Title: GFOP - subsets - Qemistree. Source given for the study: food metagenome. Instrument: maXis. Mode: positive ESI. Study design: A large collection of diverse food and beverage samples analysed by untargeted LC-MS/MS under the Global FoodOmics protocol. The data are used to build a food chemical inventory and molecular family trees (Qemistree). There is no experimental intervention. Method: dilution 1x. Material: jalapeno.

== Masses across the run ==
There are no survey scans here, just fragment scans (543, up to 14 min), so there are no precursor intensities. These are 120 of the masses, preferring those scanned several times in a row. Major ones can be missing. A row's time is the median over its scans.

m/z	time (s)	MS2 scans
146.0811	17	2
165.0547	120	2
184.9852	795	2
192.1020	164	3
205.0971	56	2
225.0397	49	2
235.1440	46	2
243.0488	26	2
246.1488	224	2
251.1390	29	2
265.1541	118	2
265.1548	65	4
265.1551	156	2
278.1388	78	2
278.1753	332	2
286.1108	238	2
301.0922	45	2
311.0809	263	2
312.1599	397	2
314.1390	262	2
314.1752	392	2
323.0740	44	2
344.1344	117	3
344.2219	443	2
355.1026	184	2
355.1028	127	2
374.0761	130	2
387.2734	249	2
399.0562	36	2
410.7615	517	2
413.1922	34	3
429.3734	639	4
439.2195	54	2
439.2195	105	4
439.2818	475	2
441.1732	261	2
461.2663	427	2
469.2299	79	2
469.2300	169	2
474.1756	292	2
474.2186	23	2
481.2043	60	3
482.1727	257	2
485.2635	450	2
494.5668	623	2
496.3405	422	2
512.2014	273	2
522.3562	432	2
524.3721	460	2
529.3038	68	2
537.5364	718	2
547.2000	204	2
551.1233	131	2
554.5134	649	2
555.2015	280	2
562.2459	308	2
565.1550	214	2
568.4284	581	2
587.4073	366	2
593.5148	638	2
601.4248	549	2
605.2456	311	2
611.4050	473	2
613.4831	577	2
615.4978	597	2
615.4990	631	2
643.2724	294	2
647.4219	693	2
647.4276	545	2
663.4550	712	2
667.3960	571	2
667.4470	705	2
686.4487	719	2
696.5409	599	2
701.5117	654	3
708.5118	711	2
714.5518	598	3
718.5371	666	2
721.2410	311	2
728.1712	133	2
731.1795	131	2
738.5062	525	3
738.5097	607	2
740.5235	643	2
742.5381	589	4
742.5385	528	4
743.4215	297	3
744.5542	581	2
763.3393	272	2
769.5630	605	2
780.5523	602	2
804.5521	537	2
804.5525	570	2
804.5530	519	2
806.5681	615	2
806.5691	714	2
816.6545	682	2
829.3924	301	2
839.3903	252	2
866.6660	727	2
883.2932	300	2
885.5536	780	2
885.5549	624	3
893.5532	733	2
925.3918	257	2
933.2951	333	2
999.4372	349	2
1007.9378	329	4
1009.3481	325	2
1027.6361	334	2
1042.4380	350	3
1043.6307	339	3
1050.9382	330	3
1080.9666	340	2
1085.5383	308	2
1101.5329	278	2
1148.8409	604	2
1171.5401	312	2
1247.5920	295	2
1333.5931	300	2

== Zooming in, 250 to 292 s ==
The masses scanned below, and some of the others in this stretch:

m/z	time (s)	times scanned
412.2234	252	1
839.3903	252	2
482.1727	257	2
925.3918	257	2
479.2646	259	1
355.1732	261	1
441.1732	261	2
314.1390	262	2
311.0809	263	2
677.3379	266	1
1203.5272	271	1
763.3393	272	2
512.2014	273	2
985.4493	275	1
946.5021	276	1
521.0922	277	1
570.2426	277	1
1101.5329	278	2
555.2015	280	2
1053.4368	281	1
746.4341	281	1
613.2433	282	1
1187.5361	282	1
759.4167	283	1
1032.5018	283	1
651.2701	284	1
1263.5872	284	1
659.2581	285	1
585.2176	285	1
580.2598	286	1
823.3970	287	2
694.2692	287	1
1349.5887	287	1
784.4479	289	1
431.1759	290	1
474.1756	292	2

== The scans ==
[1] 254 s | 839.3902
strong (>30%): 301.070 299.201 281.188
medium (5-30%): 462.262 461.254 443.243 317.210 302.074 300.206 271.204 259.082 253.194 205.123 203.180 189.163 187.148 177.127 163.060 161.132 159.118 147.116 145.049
Ion C38H63O20+, likely [M+H]+ of C38H62O20; structure open. Confidence 0.80.
Annotated peaks: 145.049: C6H9O4+ | 147.116: C11H15+ | 161.132: C12H17+ | 163.060: C6H11O5+ | 177.127: C12H17O+ | 187.148: C14H19+ | 189.163: C14H21+ | 203.180: C15H23+ | 205.123: C13H17O2+ | 253.194: C19H25+ | 259.082: C11H15O7+ | 271.204: C19H27O+ | 299.201: C20H27O2+ | 301.070: C16H13O6+ | 317.210: C20H29O3+ | 443.243: C26H35O6+ | 461.254: C26H37O7+ | 462.262: C26H38O7+•

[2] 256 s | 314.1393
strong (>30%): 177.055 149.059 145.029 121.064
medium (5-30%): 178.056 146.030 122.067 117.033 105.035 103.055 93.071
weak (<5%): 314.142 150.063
Neutral formula C18H19NO4 ([M+H]+); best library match feruloyltyramine, SMILES COc1cc(C=CC(=O)NCCc2ccc(O)cc2)ccc1O. A positional isomer or stereoisomer could give the same spectrum.
Annotated peaks: 117.033: C8H5O+ | 121.064: C8H9O+ (piece *CCc1ccc(O)cc1) | 145.029: C9H5O2+ | 149.059: C9H9O2+ (piece *C=Cc1ccc(O)c(OC)c1) | 177.055: C10H9O3+ feruloyl acylium | 314.142: C18H20NO4+ (precursor)

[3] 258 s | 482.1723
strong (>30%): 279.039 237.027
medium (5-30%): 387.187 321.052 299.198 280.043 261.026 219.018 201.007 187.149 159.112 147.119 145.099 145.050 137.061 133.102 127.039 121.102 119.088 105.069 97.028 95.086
Fragments with one fitting formula: 133.102 C10H13+, 127.039 C6H7O3+, 105.069 C8H9+, 95.086 C7H11+. No formula scored well. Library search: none.

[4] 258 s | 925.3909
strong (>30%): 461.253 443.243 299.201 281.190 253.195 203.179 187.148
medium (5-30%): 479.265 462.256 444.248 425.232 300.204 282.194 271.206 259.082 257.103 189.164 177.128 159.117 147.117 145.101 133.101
Fragments with one fitting formula: 159.117 C12H15+, 147.117 C11H15+, 145.101 C11H13+, 133.101 C10H13+. No formula scored well. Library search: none.

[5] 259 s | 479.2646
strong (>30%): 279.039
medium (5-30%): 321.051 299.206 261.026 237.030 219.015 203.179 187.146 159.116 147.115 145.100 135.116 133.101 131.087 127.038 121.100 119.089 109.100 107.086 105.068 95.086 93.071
Fragments with one fitting formula: 133.101 C10H13+, 121.100 C9H13+, 107.086 C8H11+, 95.086 C7H11+. No formula scored well. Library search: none.

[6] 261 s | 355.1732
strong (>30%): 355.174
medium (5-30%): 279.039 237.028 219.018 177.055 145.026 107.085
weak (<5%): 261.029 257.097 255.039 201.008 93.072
Tentative composition C16H28NaO7+. This ion alone may not settle the call.

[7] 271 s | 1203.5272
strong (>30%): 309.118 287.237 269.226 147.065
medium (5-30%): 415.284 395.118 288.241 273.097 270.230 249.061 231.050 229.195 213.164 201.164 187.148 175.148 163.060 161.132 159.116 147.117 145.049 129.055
Fragments with one fitting formula: 161.132 C12H17+, 159.116 C12H15+, 147.117 C11H15+, 129.055 C6H9O3+. No formula scored well. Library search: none.

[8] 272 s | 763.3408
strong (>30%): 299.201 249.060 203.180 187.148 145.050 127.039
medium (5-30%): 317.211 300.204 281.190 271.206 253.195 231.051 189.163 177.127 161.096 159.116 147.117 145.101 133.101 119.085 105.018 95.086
The ion is C35H55O18+. Confidence 0.91.
Annotated peaks: 95.086: C7H11+ | 105.018: C3H5O4+ | 119.085: C9H11+ | 127.039: C6H7O3+ | 133.101: C10H13+ | 145.050: C6H9O4+ | 145.101: C11H13+ | 147.117: C11H15+ | 159.116: C12H15+ | 161.096: C11H13O+ | 177.127: C12H17O+ | 187.148: C14H19+ | 189.163: C14H21+ | 203.180: C15H23+ | 231.051: C9H11O7+ | 249.060: C9H13O8+ | 253.195: C19H25+ | 271.206: C19H27O+ | 281.190: C20H25O+ | 299.201: C20H27O2+ | 317.211: C20H29O3+

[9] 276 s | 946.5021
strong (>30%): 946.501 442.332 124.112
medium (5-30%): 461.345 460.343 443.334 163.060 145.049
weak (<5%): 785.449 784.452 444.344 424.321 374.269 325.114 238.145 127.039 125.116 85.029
Fragments with one fitting formula: 127.039 C6H7O3+, 124.112 C8H14N+, 85.029 C4H5O2+. No formula scored well. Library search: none.

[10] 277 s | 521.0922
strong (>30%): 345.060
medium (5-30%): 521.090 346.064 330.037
Tentatively COc1c(-c2ccc(OC3OC(C(=O)O)C(O)C(O)C3O)c(O)c2)oc2cc3c(c(O)c2c1=O)OCO3 or a related isomer (C23H20O14, [M+H]+). Confidence 0.51. Class: Flavonoids.
Structure candidates for C23H20O14 [M+H]+, most likely first: COc1c(-c2ccc(OC3OC(C(=O)O)C(O)C(O)C3O)c(O)c2)oc2cc3c(c(O)c2c1=O)OCO3 24% | not listed 76%
Annotated peaks: 330.037: C16H10O8+• | 345.060: C17H13O8+ | 521.090: C23H21O14+ (precursor)

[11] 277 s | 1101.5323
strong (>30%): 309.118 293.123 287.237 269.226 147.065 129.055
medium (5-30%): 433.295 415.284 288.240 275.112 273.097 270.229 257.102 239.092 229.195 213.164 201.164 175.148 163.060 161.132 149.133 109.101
Tentatively C=CC(C)(CCC=C(CO)CCC=C(C)CCC=C(C)COC1OC(COC2OC(C)C(O)C(O)C2O)C(OC2OC(C)C(O)C(O)C2O)C(O)C1O)OC1OC(CO)C(OC2OC(CO)C(O)C(O)C2O)C(O)C1O or a related isomer (C50H84O26, [M+H]+). Confidence 0.52.
Structure candidates for C50H84O26 [M+H]+, most likely first: C=CC(C)(CCC=C(CO)CCC=C(C)CCC=C(C)COC1OC(COC2OC(C)C(O)C(O)C2O)C(OC2OC(C)C(O)C(O)C2O)C(O)C1O)OC1OC(CO)C(OC2OC(CO)C(O)C(O)C2O)C(O)C1O 8% | C=CC(C)(CCC=C(C)CCC=C(C)C(O)CC=C(C)COC1OC(COC2OC(C)C(O)C(O)C2O)C(OC2OC(C)C(O)C(O)C2O)C(O)C1O)OC1OC(CO)C(O)C(O)C1OC1OC(CO)C(O)C(O)C1O 6% | Capsianoside III, C=CC(C)(CCC=C(C)CCC=C(C)CCC=C(C)COC1OC(CO)C(O)C(O)C1OC1OC(COC2OC(C)C(O)C(O)C2O)C(O)C(O)C1O)OC1OC(CO)C(O)C(O)C1OC1OC(CO)C(O)C(O)C1O 3% | not listed 83%
Annotated peaks: 109.101: C8H13+ | 129.055: C6H9O3+ | 147.065: C6H11O4+ | 149.133: C11H17+ | 161.132: C12H17+ | 163.060: C6H11O5+ | 175.148: C13H19+ | 201.164: C15H21+ | 213.164: C16H21+ | 229.195: C17H25+ | 239.092: C12H15O5+ | 257.102: C12H17O6+ | 269.226: C20H29+ | 273.097: C12H17O7+ | 275.112: C12H19O7+ | 287.237: C20H31O+ | 293.123: C12H21O8+ | 309.118: C12H21O9+ | 415.284: C26H39O4+ | 433.295: C26H41O5+

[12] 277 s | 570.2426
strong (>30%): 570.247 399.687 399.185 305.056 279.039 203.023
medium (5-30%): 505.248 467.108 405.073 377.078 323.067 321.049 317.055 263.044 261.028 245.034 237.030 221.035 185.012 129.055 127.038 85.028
Fragments with one fitting formula: 129.055 C6H9O3+, 85.028 C4H5O2+. No formula scored well. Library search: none.

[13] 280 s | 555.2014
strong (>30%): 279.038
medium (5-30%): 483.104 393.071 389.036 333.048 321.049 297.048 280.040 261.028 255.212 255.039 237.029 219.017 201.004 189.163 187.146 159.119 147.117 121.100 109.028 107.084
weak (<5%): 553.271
Fragments with one fitting formula: 147.117 C11H15+, 121.100 C9H13+, 109.028 C6H5O2+. No formula scored well. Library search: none.

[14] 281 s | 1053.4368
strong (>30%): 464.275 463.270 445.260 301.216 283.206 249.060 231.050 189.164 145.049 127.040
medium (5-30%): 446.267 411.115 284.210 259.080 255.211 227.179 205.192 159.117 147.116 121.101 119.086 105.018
Tentatively C=C1CC23CCC4C(C)(C(=O)OC5OC(COC(=O)CC(=O)O)C(O)C(O)C5O)CCCC4(C)C2CCC1(OC1OC(CO)C(O)C(OC2OC(CO)C(O)C(O)C2O)C1OC1OC(CO)C(O)C(O)C1O)C3 or a related isomer (C47H72O26, [M+H]+). Confidence 0.52.
Structure candidates for C47H72O26 [M+H]+, most likely first: C=C1CC23CCC4C(C)(C(=O)OC5OC(COC(=O)CC(=O)O)C(O)C(O)C5O)CCCC4(C)C2CCC1(OC1OC(CO)C(O)C(OC2OC(CO)C(O)C(O)C2O)C1OC1OC(CO)C(O)C(O)C1O)C3 6% | C=C1CC23CCC4C(C)(C(=O)OC5OC(CO)C(O)C(O)C5OC5OC(CO)C(O)C(O)C5O)CCCC4(C)C2CCC1(OC1OC(CO)C(O)C(O)C1OC1OC(COC(=O)CC(=O)O)C(O)C(O)C1O)C3 4% | not listed 90%
Annotated peaks: 105.018: C3H5O4+ | 119.086: C9H11+ | 121.101: C9H13+ | 127.040: C6H7O3+ | 145.049: C6H9O4+ | 147.116: C11H15+ | 159.117: C12H15+ | 189.164: C14H21+ | 227.179: C17H23+ | 231.050: C9H11O7+ | 249.060: C9H13O8+ | 255.211: C19H27+ | 259.080: C11H15O7+ | 283.206: C20H27O+ | 301.216: C20H29O2+ | 445.260: C26H37O6+ | 463.270: C26H39O7+

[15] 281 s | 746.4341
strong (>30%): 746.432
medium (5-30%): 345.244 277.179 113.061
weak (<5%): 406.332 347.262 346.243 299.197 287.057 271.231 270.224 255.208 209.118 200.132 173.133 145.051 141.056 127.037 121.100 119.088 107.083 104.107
Fragments with one fitting formula: 173.133 C13H17+, 104.107 C5H14NO+. No formula scored well. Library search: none.

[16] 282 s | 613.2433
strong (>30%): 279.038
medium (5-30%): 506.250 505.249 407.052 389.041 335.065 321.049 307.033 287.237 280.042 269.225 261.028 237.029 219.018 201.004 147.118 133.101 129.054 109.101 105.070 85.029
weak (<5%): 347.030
Fragments with one fitting formula: 147.118 C11H15+, 133.101 C10H13+, 109.101 C8H13+, 105.070 C8H9+, 85.029 C4H5O2+. No formula scored well. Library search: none.

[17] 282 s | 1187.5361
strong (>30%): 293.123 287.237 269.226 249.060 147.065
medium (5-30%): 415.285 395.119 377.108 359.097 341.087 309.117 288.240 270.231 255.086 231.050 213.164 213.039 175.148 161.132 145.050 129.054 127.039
Fragments with one fitting formula: 161.132 C12H17+, 145.050 C6H9O4+. No formula scored well. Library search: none.

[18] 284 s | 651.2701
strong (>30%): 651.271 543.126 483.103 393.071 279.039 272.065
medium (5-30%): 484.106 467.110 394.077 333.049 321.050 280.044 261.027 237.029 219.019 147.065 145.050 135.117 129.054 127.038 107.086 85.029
Fragments with one fitting formula: 135.117 C10H15+, 129.054 C6H9O3+, 107.086 C8H11+, 85.029 C4H5O2+. No formula scored well. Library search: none.

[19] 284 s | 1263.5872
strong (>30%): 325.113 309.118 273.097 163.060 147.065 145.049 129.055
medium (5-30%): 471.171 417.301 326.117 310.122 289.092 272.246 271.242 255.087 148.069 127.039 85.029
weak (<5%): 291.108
Tentatively C=CC(C)(CCC=C(C)CCC=C(C)CCC=C(C)COC1OC(COC2OC(C)C(O)C(O)C2O)C(O)C(O)C1OC1OC(CO)C(O)C(O)C1O)OC1OC(CO)C(OC2OC(CO)C(O)C(O)C2O)C(O)C1OC1OC(CO)C(O)C(O)C1O or a related isomer (C56H94O31, [M+H]+). Confidence 0.51. Class: Prenol lipids.
Annotated peaks: 85.029: C4H5O2+ | 127.039: C6H7O3+ | 129.055: C6H9O3+ | 145.049: C6H9O4+ | 147.065: C6H11O4+ | 163.060: C6H11O5+ | 255.087: C12H15O6+ | 271.242: C20H31+ | 273.097: C12H17O7+ | 289.092: C12H17O8+ | 291.108: C12H19O8+ | 309.118: C12H21O9+ | 325.113: C12H21O10+ | 417.301: C26H41O4+ | 471.171: C18H31O14+

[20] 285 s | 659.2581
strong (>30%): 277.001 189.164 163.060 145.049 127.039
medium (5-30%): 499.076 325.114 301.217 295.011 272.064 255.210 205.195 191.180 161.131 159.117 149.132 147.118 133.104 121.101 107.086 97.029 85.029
Fragments with one fitting formula: 159.117 C12H15+, 127.039 C6H7O3+, 121.101 C9H13+, 107.086 C8H11+, 97.029 C5H5O2+, 85.029 C4H5O2+. No formula scored well. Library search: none.

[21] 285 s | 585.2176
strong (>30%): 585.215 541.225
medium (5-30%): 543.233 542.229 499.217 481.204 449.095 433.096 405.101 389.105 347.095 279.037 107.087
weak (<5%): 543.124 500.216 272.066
Ion C25H38NaO14+, likely [M+Na]+ of C25H38O14; structure open. Confidence 0.75.
Annotated peaks: 347.095: C12H20NaO10+ | 389.105: C14H22NaO11+ | 481.204: C22H34NaO10+ | 541.225: C24H38NaO12+ (loss of CO2) | 585.215: C25H38NaO14+ (precursor)

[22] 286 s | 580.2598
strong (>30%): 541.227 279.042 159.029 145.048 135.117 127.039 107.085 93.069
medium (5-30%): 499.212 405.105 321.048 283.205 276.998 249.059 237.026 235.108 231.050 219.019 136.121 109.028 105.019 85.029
Ion C25H42NO14+, likely [M+NH4]+ of C25H38O14; structure open. This scan alone may not settle the call. Confidence 0.88.
Annotated peaks: 85.029: C4H5O2+ | 93.069: C7H9+ | 105.019: C3H5O4+ | 107.085: C8H11+ | 109.028: C6H5O2+ | 127.039: C6H7O3+ | 135.117: C10H15+ | 159.029: C6H7O5+ | 231.050: C9H11O7+ | 237.026: C10H7NO6+• | 283.205: C20H27O+

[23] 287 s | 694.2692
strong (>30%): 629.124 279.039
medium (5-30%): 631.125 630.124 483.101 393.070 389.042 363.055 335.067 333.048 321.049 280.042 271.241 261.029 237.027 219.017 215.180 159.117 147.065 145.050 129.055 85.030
Fragments with one fitting formula: 159.117 C12H15+, 147.065 C6H11O4+, 129.055 C6H9O3+. No formula scored well. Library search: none.

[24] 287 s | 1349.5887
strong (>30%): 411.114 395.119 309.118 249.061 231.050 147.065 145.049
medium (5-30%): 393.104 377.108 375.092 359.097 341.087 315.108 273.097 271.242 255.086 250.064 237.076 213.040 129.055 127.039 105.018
Fragments with one fitting formula: 129.055 C6H9O3+, 127.039 C6H7O3+, 105.018 C3H5O4+. No formula scored well. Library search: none.

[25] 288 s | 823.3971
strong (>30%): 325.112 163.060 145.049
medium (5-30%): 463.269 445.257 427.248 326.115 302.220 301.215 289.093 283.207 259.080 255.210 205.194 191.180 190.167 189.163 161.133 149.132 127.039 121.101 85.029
Ion C38H63O19+, likely [M+H]+ of C38H62O19; structure open. Confidence 0.97.
Structure candidates for C38H62O19 [M+H]+, most likely first: CC1(C(=O)OC2OC(CO)C(O)C(O)C2O)CCCC2(C)C3CCC4(OC5OC(CO)C(O)C(O)C5OC5OC(CO)C(O)C(O)C5O)CC3(CCC12)CC4(C)O 12% | CC1(C(=O)O)CCCC2(C)C3CCC4(OC5OC(CO)C(O)C(OC6OC(CO)C(O)C(O)C6O)C5OC5OC(CO)C(O)C(O)C5O)CC3(CCC12)CC4(C)O 7% | not listed 81%
Annotated peaks: 85.029: C4H5O2+ | 121.101: C9H13+ | 127.039: C6H7O3+ | 145.049: C6H9O4+ | 149.132: C11H17+ | 161.133: C12H17+ | 163.060: C6H11O5+ | 189.163: C14H21+ | 191.180: C14H23+ | 205.194: C15H25+ | 255.210: C19H27+ | 259.080: C11H15O7+ | 283.207: C20H27O+ | 289.093: C12H17O8+ | 301.215: C20H29O2+ | 325.112: C12H21O10+ | 427.248: C26H35O5+ | 445.257: C26H37O6+ | 463.269: C26H39O7+

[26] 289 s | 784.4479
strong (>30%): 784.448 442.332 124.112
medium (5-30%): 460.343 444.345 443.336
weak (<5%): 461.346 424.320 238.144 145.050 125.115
Neutral losses: C12H20O10 to 460.343. Fragments with one fitting formula: 124.112 C8H14N+. No formula scored well. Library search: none.

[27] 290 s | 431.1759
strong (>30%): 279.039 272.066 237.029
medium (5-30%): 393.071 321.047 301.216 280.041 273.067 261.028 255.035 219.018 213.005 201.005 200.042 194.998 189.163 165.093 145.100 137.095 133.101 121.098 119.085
Fragments with one fitting formula: 133.101 C10H13+, 119.085 C9H11+. No formula scored well. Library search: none.

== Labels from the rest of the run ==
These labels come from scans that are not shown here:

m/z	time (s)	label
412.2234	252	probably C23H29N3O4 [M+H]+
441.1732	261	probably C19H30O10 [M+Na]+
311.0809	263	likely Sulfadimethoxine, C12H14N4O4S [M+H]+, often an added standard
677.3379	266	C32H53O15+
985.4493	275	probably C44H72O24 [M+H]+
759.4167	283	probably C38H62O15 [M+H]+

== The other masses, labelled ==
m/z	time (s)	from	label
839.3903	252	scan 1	probably C38H62O20 [M+H]+
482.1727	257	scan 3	unknown
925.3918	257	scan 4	unknown
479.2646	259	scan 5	unknown
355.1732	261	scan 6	tentatively C16H28NaO7+
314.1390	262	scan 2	putatively feruloyltyramine, C18H19NO4 [M+H]+
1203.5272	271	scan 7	unknown
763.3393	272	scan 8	C35H55O18+
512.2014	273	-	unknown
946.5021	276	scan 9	unknown
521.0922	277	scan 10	tentatively COc1c(-c2ccc(OC3OC(C(=O)O)C(O)C(O)C3O)c(O)c2)oc2cc3c(c(O)c2c1=O)OCO3 or an isomer, C23H20O14 [M+H]+
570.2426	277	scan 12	unknown
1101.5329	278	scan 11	tentatively C=CC(C)(CCC=C(CO)CCC=C(C)CCC=C(C)COC1OC(COC2OC(C)C(O)C(O)C2O)C(OC2OC(C)C(O)C(O)C2O)C(O)C1O)OC1OC(CO)C(OC2OC(CO)C(O)C(O)C2O)C(O)C1O or an isomer, C50H84O26 [M+H]+
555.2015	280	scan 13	unknown
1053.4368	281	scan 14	tentatively C=C1CC23CCC4C(C)(C(=O)OC5OC(COC(=O)CC(=O)O)C(O)C(O)C5O)CCCC4(C)C2CCC1(OC1OC(CO)C(O)C(OC2OC(CO)C(O)C(O)C2O)C1OC1OC(CO)C(O)C(O)C1O)C3 or an isomer, C47H72O26 [M+H]+
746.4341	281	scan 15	unknown
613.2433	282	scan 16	unknown
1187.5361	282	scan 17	unknown
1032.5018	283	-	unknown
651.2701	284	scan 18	unknown
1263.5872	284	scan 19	tentatively C=CC(C)(CCC=C(C)CCC=C(C)CCC=C(C)COC1OC(COC2OC(C)C(O)C(O)C2O)C(O)C(O)C1OC1OC(CO)C(O)C(O)C1O)OC1OC(CO)C(OC2OC(CO)C(O)C(O)C2O)C(O)C1OC1OC(CO)C(O)C(O)C1O or an isomer, C56H94O31 [M+H]+
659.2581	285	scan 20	unknown
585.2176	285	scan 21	probably C25H38O14 [M+Na]+
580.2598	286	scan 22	probably C25H38O14 [M+NH4]+
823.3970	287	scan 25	probably C38H62O19 [M+H]+
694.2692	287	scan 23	unknown
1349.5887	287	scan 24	unknown
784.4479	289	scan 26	unknown
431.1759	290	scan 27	unknown
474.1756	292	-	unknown